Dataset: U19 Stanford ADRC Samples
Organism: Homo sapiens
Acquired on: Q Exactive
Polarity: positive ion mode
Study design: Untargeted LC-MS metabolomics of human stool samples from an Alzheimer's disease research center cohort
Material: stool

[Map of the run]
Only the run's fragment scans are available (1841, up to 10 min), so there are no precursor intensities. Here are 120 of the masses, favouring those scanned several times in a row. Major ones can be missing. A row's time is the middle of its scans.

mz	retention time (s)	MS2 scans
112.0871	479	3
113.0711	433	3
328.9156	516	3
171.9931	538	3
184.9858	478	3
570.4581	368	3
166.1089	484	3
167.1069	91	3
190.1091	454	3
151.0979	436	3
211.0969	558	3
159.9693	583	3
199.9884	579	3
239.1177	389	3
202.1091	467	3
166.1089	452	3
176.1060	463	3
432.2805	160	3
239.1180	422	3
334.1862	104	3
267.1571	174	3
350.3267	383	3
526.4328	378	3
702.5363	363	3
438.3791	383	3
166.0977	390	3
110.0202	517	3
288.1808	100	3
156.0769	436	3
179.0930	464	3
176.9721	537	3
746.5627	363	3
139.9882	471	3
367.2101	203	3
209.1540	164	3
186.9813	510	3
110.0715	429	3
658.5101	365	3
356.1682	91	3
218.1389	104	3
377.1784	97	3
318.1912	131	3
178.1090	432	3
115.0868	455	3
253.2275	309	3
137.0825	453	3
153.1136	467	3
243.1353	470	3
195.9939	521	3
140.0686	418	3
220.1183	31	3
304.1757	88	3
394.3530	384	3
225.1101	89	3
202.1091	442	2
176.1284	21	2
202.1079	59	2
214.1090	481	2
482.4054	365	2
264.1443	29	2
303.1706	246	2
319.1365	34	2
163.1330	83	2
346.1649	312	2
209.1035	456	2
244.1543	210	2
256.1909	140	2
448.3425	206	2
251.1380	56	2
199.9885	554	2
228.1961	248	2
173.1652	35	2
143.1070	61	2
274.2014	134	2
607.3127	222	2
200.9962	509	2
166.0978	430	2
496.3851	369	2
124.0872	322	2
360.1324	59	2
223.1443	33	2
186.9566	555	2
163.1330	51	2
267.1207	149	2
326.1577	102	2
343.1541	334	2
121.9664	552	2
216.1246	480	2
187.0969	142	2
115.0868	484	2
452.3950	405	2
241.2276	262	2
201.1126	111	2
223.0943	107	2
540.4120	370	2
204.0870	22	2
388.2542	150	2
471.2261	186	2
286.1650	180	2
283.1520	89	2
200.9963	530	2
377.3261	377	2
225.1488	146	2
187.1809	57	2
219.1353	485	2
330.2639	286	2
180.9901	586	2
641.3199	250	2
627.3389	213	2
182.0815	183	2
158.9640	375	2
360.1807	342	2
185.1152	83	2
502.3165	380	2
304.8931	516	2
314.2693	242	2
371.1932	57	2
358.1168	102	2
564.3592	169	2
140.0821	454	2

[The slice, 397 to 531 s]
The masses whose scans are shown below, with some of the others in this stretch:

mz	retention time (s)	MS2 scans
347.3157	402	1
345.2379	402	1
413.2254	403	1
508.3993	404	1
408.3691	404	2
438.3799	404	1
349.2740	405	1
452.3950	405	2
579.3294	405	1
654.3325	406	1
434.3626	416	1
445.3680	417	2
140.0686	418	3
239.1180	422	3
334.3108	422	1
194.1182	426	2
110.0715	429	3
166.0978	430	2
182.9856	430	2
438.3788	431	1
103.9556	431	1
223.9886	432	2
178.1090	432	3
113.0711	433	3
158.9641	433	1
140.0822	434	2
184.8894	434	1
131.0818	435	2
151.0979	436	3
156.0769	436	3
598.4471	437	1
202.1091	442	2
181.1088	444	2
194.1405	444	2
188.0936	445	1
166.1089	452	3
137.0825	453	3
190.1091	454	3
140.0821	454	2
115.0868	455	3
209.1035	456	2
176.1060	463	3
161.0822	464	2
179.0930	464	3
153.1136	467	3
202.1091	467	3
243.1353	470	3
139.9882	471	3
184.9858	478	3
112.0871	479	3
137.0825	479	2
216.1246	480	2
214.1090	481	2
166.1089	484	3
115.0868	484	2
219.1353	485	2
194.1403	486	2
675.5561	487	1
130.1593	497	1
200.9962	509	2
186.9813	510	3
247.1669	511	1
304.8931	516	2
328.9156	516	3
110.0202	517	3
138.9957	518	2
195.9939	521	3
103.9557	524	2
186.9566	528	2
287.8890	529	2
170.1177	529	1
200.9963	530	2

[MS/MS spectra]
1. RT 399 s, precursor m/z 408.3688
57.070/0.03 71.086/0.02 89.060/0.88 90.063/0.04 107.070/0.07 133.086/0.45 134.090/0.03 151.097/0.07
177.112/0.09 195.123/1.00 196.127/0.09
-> [M+NH4]+ of C22H46O5; a weak lead is 2-[2-[2-(2-tetradecoxyethoxy)ethoxy]ethoxy]ethanol, CCCCCCCCCCCCCCOCCOCCOCCOCCO or something close to it. (p = 0.64). Class: Organooxygen compounds.
Peak formulas, by exact mass:
- 195.123: C8H19O5+
- 151.097: C6H15O4+
- 107.070: C4H11O3+

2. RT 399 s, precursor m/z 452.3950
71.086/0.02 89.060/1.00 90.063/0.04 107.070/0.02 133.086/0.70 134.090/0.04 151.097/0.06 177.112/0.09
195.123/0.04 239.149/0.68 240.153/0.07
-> [M+NH4]+ of C24H50O6; probably CCCCCCCCCCCCCCOCCOCCOCCOCCOCCO or a near isomer. (p = 0.75). Class: Organooxygen compounds.
Peak formulas, by exact mass:
- 239.149: C10H23O6+
- 195.123: C8H19O5+
- 151.097: C6H15O4+

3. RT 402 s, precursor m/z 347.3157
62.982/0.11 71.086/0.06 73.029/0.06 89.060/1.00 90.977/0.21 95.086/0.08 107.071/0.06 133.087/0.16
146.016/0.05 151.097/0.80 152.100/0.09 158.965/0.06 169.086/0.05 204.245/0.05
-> [M+H]+ of C20H42O4; probably 2-[2-(2-tetradecoxyethoxy)ethoxy]ethanol, CCCCCCCCCCCCCCOCCOCCOCCO or a near isomer. (p = 0.71). Class: Organooxygen compounds.
Peak formulas, by exact mass:
- 151.097: C6H15O4+
- 107.071: C4H11O3+
- 95.086: C7H11+
- 73.029: C3H5O2+
- 71.086: C5H11+

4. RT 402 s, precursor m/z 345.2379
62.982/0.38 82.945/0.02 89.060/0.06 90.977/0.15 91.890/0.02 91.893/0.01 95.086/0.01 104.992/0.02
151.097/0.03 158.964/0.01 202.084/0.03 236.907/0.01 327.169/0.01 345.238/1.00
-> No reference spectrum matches. Formula: undetermined. By mass alone: 151.097 C6H15O4+, 89.060 C4H9O2+.

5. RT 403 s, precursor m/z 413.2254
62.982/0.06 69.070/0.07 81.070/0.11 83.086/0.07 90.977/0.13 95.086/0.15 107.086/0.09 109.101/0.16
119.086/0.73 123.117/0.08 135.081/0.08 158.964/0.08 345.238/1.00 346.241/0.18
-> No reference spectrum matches. Formula: undetermined. By mass alone: 135.081 C9H11O+, 123.117 C9H15+, 119.086 C9H11+, 109.101 C8H13+, 107.086 C8H11+, 95.086 C7H11+, 83.086 C6H11+, 81.070 C6H9+, 69.070 C5H9+.

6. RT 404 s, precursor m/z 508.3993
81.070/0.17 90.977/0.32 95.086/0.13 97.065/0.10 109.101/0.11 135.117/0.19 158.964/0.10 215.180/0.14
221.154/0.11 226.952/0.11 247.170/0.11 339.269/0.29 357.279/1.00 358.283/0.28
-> Ion C30H54NO5+, likely [M+NH4]+ of C30H50O5; structure open. Some main peaks are unassigned, so the spectrum may be mixed.

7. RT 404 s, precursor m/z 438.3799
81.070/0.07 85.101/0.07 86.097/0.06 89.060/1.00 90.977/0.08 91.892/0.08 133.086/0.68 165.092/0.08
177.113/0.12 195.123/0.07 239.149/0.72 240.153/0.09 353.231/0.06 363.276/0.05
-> Ion C23H52NO6+, likely [M+NH4]+ of C23H48O6; structure open. (p = 0.87). Class: Organooxygen compounds.
Ranked candidates for C23H48O6 [M+NH4]+:
- 2-[2-[2-[2-(2-tridecoxyethoxy)ethoxy]ethoxy]ethoxy]ethanol, CCCCCCCCCCCCCOCCOCCOCCOCCOCCO 13%
- CCCCCCCCCCCC(C)OCCOCCOCCOCCOCCO (in silico) 8%
- CCCCCCCC(CCCCC)OCCOCCOCCOCCOCCO 3%
- something else 76%
Peak formulas, by exact mass:
- 239.149: C10H23O6+
- 195.123: C8H19O5+
- 165.092: C10H13O2+
- 85.101: C6H13+
- 81.070: C6H9+

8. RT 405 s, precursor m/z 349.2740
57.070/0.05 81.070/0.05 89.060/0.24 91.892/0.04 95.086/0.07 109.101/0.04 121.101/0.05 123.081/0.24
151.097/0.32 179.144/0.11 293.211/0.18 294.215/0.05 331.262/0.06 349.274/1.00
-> Ion C22H37O3+, likely [M+H]+ of C22H36O3; structure open. (p = 0.82).
Ranked candidates for C22H36O3 [M+H]+:
- 12,15-Epoxy-13,14-dimethyleicosa-10,12,14-trienoic acid, CCCCCc1oc(C=CCCCCCCCCC(=O)O)c(C)c1C 29%
- something else 71%
Peak formulas, by exact mass:
- 349.274: precursor
- 293.211: C18H29O3+ loss of C4H8
- 179.144: C12H19O+
- 123.081: C8H11O+
- 121.101: C9H13+
- 109.101: C8H13+
- 95.086: C7H11+
- 81.070: C6H9+
- 57.070: C4H9+

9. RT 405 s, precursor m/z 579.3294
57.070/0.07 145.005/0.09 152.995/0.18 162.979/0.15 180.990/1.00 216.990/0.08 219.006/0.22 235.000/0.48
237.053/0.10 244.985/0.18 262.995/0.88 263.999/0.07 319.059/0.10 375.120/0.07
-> Ion C28H52O10P+, likely [M+H]+ of C28H51O10P; structure open. (p = 0.86).
Ranked candidates for C28H51O10P [M+H]+:
- CCCCOC(=O)CC(C(=O)OCCCC)P(=O)(OCCCC)C(CC(=O)OCCCC)C(=O)OCCCC (in silico) 18%
- something else 82%
Peak formulas, by exact mass:
- 262.995: C8H8O8P+
- 244.985: C8H6O7P+
- 237.053: C8H14O6P+
- 235.000: C7H8O7P+
- 219.006: C7H8O6P+
- 216.990: C7H6O6P+
- 180.990: C4H6O6P+
- 162.979: C4H4O5P+
- 152.995: C3H6O5P+
- 145.005: C5H6O3P+
- 57.070: C4H9+

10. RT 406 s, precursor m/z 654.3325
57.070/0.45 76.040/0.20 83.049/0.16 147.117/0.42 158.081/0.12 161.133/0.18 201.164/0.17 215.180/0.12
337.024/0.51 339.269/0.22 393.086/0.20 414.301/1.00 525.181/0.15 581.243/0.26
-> Tentative composition C33H54NO8P2+. (p = 0.54).
Peak formulas, by exact mass:
- 581.243: C29H43O8P2+ loss of C4H11N
- 525.181: C25H35O8P2+
- 414.301: C26H40NO3+
- 393.086: C15H23O8P2+
- 339.269: C24H35O+
- 337.024: C11H15O8P2+
- 215.180: C16H23+
- 201.164: C15H21+
- 161.133: C12H17+
- 158.081: C7H12NO3+
- 147.117: C11H15+
- 83.049: C5H7O+
- 57.070: C4H9+

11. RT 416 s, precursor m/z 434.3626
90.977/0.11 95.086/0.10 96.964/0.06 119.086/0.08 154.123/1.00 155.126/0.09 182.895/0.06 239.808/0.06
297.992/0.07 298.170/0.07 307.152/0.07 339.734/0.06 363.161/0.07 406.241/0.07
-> Composition C27H48NO3+; not identified further. (p = 0.99).
Ranked candidates for C27H44O3 [M+NH4]+:
- Calcitriol, C=C1C(=CC=C2CCCC3(C)C2CCC3C(C)CCCC(C)(C)O)CC(O)CC1O 16%
- Secalciferol, C=C1CCC(O)CC1=CC=C1CCCC2(C)C1CCC2C(C)CCC(O)C(C)(C)O 8%
- something else 76%
Peak formulas, by exact mass:
- 154.123: C9H16NO+
- 119.086: C9H11+
- 95.086: C7H11+

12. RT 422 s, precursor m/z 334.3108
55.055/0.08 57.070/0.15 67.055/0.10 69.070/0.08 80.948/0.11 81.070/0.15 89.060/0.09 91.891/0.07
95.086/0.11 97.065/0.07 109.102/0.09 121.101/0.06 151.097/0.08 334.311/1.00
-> Composition C22H40NO+; not identified further. (p = 1.00).
Peak formulas, by exact mass:
- 334.311: precursor
- 121.101: C9H13+
- 109.102: C8H13+
- 97.065: C6H9O+
- 95.086: C7H11+
- 81.070: C6H9+
- 69.070: C5H9+
- 67.055: C5H7+
- 57.070: C4H9+
- 55.055: C4H7+

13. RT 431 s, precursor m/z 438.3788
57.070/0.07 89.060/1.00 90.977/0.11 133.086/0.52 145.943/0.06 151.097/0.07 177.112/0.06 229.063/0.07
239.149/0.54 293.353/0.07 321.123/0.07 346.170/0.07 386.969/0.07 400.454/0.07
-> Ion C23H52NO6+, likely [M+NH4]+ of C23H48O6; structure open. (p = 0.87). Class: Organooxygen compounds.
Ranked candidates for C23H48O6 [M+NH4]+:
- 2-[2-[2-[2-(2-tridecoxyethoxy)ethoxy]ethoxy]ethoxy]ethanol, CCCCCCCCCCCCCOCCOCCOCCOCCOCCO 13%
- CCCCCCCCCCCC(C)OCCOCCOCCOCCOCCO (in silico) 8%
- CCCCCCCC(CCCCC)OCCOCCOCCOCCOCCO 3%
- something else 76%
Peak formulas, by exact mass:
- 239.149: C10H23O6+
- 151.097: C6H15O4+
- 57.070: C4H9+

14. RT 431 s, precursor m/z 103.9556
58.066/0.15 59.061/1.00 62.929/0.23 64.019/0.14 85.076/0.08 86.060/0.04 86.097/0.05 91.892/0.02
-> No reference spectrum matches. Formula: undetermined.

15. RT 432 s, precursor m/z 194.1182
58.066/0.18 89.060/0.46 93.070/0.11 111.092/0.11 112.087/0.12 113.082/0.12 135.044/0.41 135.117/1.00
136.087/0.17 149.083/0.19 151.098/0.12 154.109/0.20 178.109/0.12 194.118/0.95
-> Tentative composition C11H16NO2+. This spectrum alone may not be enough to confirm it. (p = 0.71).
Peak formulas, by exact mass:
- 194.118: precursor
- 135.117: C10H15+ loss of CHNO2
- 135.044: C8H7O2+ loss of C3H9N
- 93.070: C7H9+
- 58.066: C3H8N+

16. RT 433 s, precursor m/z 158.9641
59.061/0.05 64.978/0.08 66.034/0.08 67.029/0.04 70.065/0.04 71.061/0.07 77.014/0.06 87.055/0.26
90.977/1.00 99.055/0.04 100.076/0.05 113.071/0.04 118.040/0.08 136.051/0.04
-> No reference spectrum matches. Formula: undetermined.

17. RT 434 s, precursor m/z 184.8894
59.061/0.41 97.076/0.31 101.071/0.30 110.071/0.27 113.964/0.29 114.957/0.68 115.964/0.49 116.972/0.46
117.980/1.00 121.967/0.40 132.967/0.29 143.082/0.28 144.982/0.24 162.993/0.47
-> Likely inorganic or metal-containing ion. A better scan would help confirm this. (p = 0.78)

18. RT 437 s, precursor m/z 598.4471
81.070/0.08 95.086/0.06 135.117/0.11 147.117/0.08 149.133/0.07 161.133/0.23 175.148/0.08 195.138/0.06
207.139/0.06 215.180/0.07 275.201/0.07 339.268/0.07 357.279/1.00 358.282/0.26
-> Ion C37H60NO5+, likely [M+NH4]+ of C37H56O5; structure open. (p = 0.75).
Peak formulas, by exact mass:
- 357.279: C24H37O2+
- 339.268: C24H35O+
- 275.201: C18H27O2+
- 215.180: C16H23+
- 207.139: C13H19O2+
- 195.138: C12H19O2+
- 175.148: C13H19+
- 161.133: C12H17+
- 149.133: C11H17+
- 147.117: C11H15+
- 135.117: C10H15+
- 95.086: C7H11+
- 81.070: C6H9+

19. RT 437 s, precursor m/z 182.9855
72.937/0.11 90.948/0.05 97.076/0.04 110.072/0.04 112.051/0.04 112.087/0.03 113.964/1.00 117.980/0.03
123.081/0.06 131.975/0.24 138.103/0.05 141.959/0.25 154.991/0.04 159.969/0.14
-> Likely inorganic or metal-containing ion. (p = 0.80)

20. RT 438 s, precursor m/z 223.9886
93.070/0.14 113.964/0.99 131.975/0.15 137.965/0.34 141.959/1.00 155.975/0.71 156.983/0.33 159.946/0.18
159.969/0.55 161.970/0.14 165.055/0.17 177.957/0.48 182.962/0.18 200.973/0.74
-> Likely inorganic or metal-containing ion. (p = 0.80)

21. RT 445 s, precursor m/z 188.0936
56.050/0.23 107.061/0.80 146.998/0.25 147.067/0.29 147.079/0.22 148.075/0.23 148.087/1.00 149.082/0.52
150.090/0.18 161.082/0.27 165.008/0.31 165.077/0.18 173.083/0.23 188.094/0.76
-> Tentative composition C9H10N5+. May be an in-source fragment. (p = 0.64).
Peak formulas, by exact mass:
- 188.094: precursor
- 161.082: C8H9N4+ loss of HCN
- 149.082: C7H9N4+ loss of C2HN
- 148.087: C8H10N3+ loss of CN2
- 148.075: C7H8N4+•
- 147.079: C8H9N3+•
- 147.067: C7H7N4+ loss of C2H3N
- 107.061: C6H7N2+ loss of C3H3N3
- 56.050: C3H6N+

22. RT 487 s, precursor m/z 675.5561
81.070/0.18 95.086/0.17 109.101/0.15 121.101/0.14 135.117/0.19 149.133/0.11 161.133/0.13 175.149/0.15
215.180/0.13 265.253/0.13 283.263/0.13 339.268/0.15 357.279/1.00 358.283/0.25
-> Ion C42H75O6+, likely [M+H]+ of C42H74O6; structure open. (p = 0.85). Class: Steroids and steroid derivatives.
Ranked candidates for C42H74O6 [M+H]+:
- CCCCCCC(O)CCCCCCCCCCC(=O)OC1CCC2(C)C(CCC3C2CC(O)C2(C)C(C(C)CCC(=O)O)CCC32)C1 (in silico) 8%
- CCCCCCC(O)CCCCCCCCCCC(=O)OC1CCC2(C)C(C1)CC(O)C1C2CCC2(C)C(C(C)CCC(=O)O)CCC12 (in silico) 6%
- something else 86%
Peak formulas, by exact mass:
- 357.279: C24H37O2+
- 339.268: C24H35O+
- 283.263: C18H35O2+
- 265.253: C18H33O+
- 215.180: C16H23+
- 175.149: C13H19+
- 161.133: C12H17+
- 149.133: C11H17+
- 135.117: C10H15+
- 121.101: C9H13+
- 109.101: C8H13+
- 95.086: C7H11+
- 81.070: C6H9+

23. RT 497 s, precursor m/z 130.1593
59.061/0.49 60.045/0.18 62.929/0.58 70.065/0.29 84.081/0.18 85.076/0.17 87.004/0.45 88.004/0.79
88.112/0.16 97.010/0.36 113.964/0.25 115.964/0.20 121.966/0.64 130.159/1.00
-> Composition C8H20N+; not identified further. Some main peaks are unassigned, so the spectrum may be mixed.

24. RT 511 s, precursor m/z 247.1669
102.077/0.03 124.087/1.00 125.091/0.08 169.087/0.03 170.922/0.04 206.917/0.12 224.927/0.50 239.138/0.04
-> Tentative composition C12H19N6+. (p = 0.57).
Peak formulas, by exact mass:
- 124.087: C6H10N3+

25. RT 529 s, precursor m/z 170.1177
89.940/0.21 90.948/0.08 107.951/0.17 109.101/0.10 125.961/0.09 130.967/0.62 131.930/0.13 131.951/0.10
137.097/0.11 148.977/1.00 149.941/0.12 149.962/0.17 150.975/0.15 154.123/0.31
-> Tentative composition C9H16NO2+. Some main peaks are unassigned, so the spectrum may be mixed.

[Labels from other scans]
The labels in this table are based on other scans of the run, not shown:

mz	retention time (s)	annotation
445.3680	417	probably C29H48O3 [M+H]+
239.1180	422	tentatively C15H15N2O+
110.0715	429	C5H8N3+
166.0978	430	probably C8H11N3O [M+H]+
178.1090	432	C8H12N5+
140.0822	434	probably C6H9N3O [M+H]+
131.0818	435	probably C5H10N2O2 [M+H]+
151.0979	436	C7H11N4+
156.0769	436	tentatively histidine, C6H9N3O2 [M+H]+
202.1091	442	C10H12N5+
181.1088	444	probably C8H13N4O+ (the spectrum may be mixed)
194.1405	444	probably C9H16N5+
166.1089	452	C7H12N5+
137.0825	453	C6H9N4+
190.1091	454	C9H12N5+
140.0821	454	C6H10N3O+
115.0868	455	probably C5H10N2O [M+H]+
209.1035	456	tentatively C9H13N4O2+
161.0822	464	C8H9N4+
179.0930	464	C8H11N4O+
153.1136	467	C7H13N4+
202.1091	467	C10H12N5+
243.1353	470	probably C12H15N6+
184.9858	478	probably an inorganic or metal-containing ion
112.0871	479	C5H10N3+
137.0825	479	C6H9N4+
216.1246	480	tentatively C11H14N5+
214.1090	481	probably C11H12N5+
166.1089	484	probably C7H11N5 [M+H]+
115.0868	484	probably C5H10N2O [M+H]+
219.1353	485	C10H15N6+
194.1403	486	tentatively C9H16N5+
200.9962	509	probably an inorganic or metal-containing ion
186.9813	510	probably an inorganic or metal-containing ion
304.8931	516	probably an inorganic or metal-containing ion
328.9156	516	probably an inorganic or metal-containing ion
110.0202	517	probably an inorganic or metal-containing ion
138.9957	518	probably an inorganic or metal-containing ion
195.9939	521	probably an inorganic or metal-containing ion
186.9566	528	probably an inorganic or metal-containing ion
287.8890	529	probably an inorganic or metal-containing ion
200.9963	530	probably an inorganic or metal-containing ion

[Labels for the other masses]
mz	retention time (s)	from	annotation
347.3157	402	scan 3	likely 2-[2-(2-tetradecoxyethoxy)ethoxy]ethanol or an isomer, C20H42O4 [M+H]+, usually a lab contaminant
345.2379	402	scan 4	no label
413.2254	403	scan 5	no label
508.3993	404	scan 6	probably C30H50O5 [M+NH4]+ (the spectrum may be mixed)
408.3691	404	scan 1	tentatively 2-[2-[2-(2-tetradecoxyethoxy)ethoxy]ethoxy]ethanol or an isomer, C22H46O5 [M+NH4]+, usually a lab contaminant
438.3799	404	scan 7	probably C23H48O6 [M+NH4]+, in a PEG-type series, so probably a contaminant
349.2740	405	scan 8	probably C22H36O3 [M+H]+
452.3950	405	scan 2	likely CCCCCCCCCCCCCCOCCOCCOCCOCCOCCO or an isomer, C24H50O6 [M+NH4]+, usually a lab contaminant
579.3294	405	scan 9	probably C28H51O10P [M+H]+
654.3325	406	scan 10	tentatively C33H54NO8P2+
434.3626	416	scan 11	C27H48NO3+
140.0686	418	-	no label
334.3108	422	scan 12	C22H40NO+
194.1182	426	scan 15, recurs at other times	tentatively C11H16NO2+ (perhaps background, or a peak's tail)
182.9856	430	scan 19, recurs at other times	probably an inorganic or metal-containing ion (perhaps background, or a peak's tail)
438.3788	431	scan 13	probably C23H48O6 [M+NH4]+
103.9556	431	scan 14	no label
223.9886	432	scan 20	probably an inorganic or metal-containing ion
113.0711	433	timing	probably [M+H-H2O]+ of the molecule that gives 131.0818 (C5H10N2O2)
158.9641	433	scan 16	no label
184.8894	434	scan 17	probably an inorganic or metal-containing ion
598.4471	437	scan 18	probably C37H56O5 [M+NH4]+
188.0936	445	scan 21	tentatively C9H10N5+
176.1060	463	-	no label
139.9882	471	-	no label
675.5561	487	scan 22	probably C42H74O6 [M+H]+
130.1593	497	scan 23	probably C8H20N+ (the spectrum may be mixed)
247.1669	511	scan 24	tentatively C12H19N6+
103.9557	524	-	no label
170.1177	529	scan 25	tentatively C9H16NO2+ (the spectrum may be mixed)

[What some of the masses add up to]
- At 435 s, 2 masses probably come from one molecule, C5H10N2O2: 131.0818 [M+H]+ and 113.0711 [M+H-H2O]+.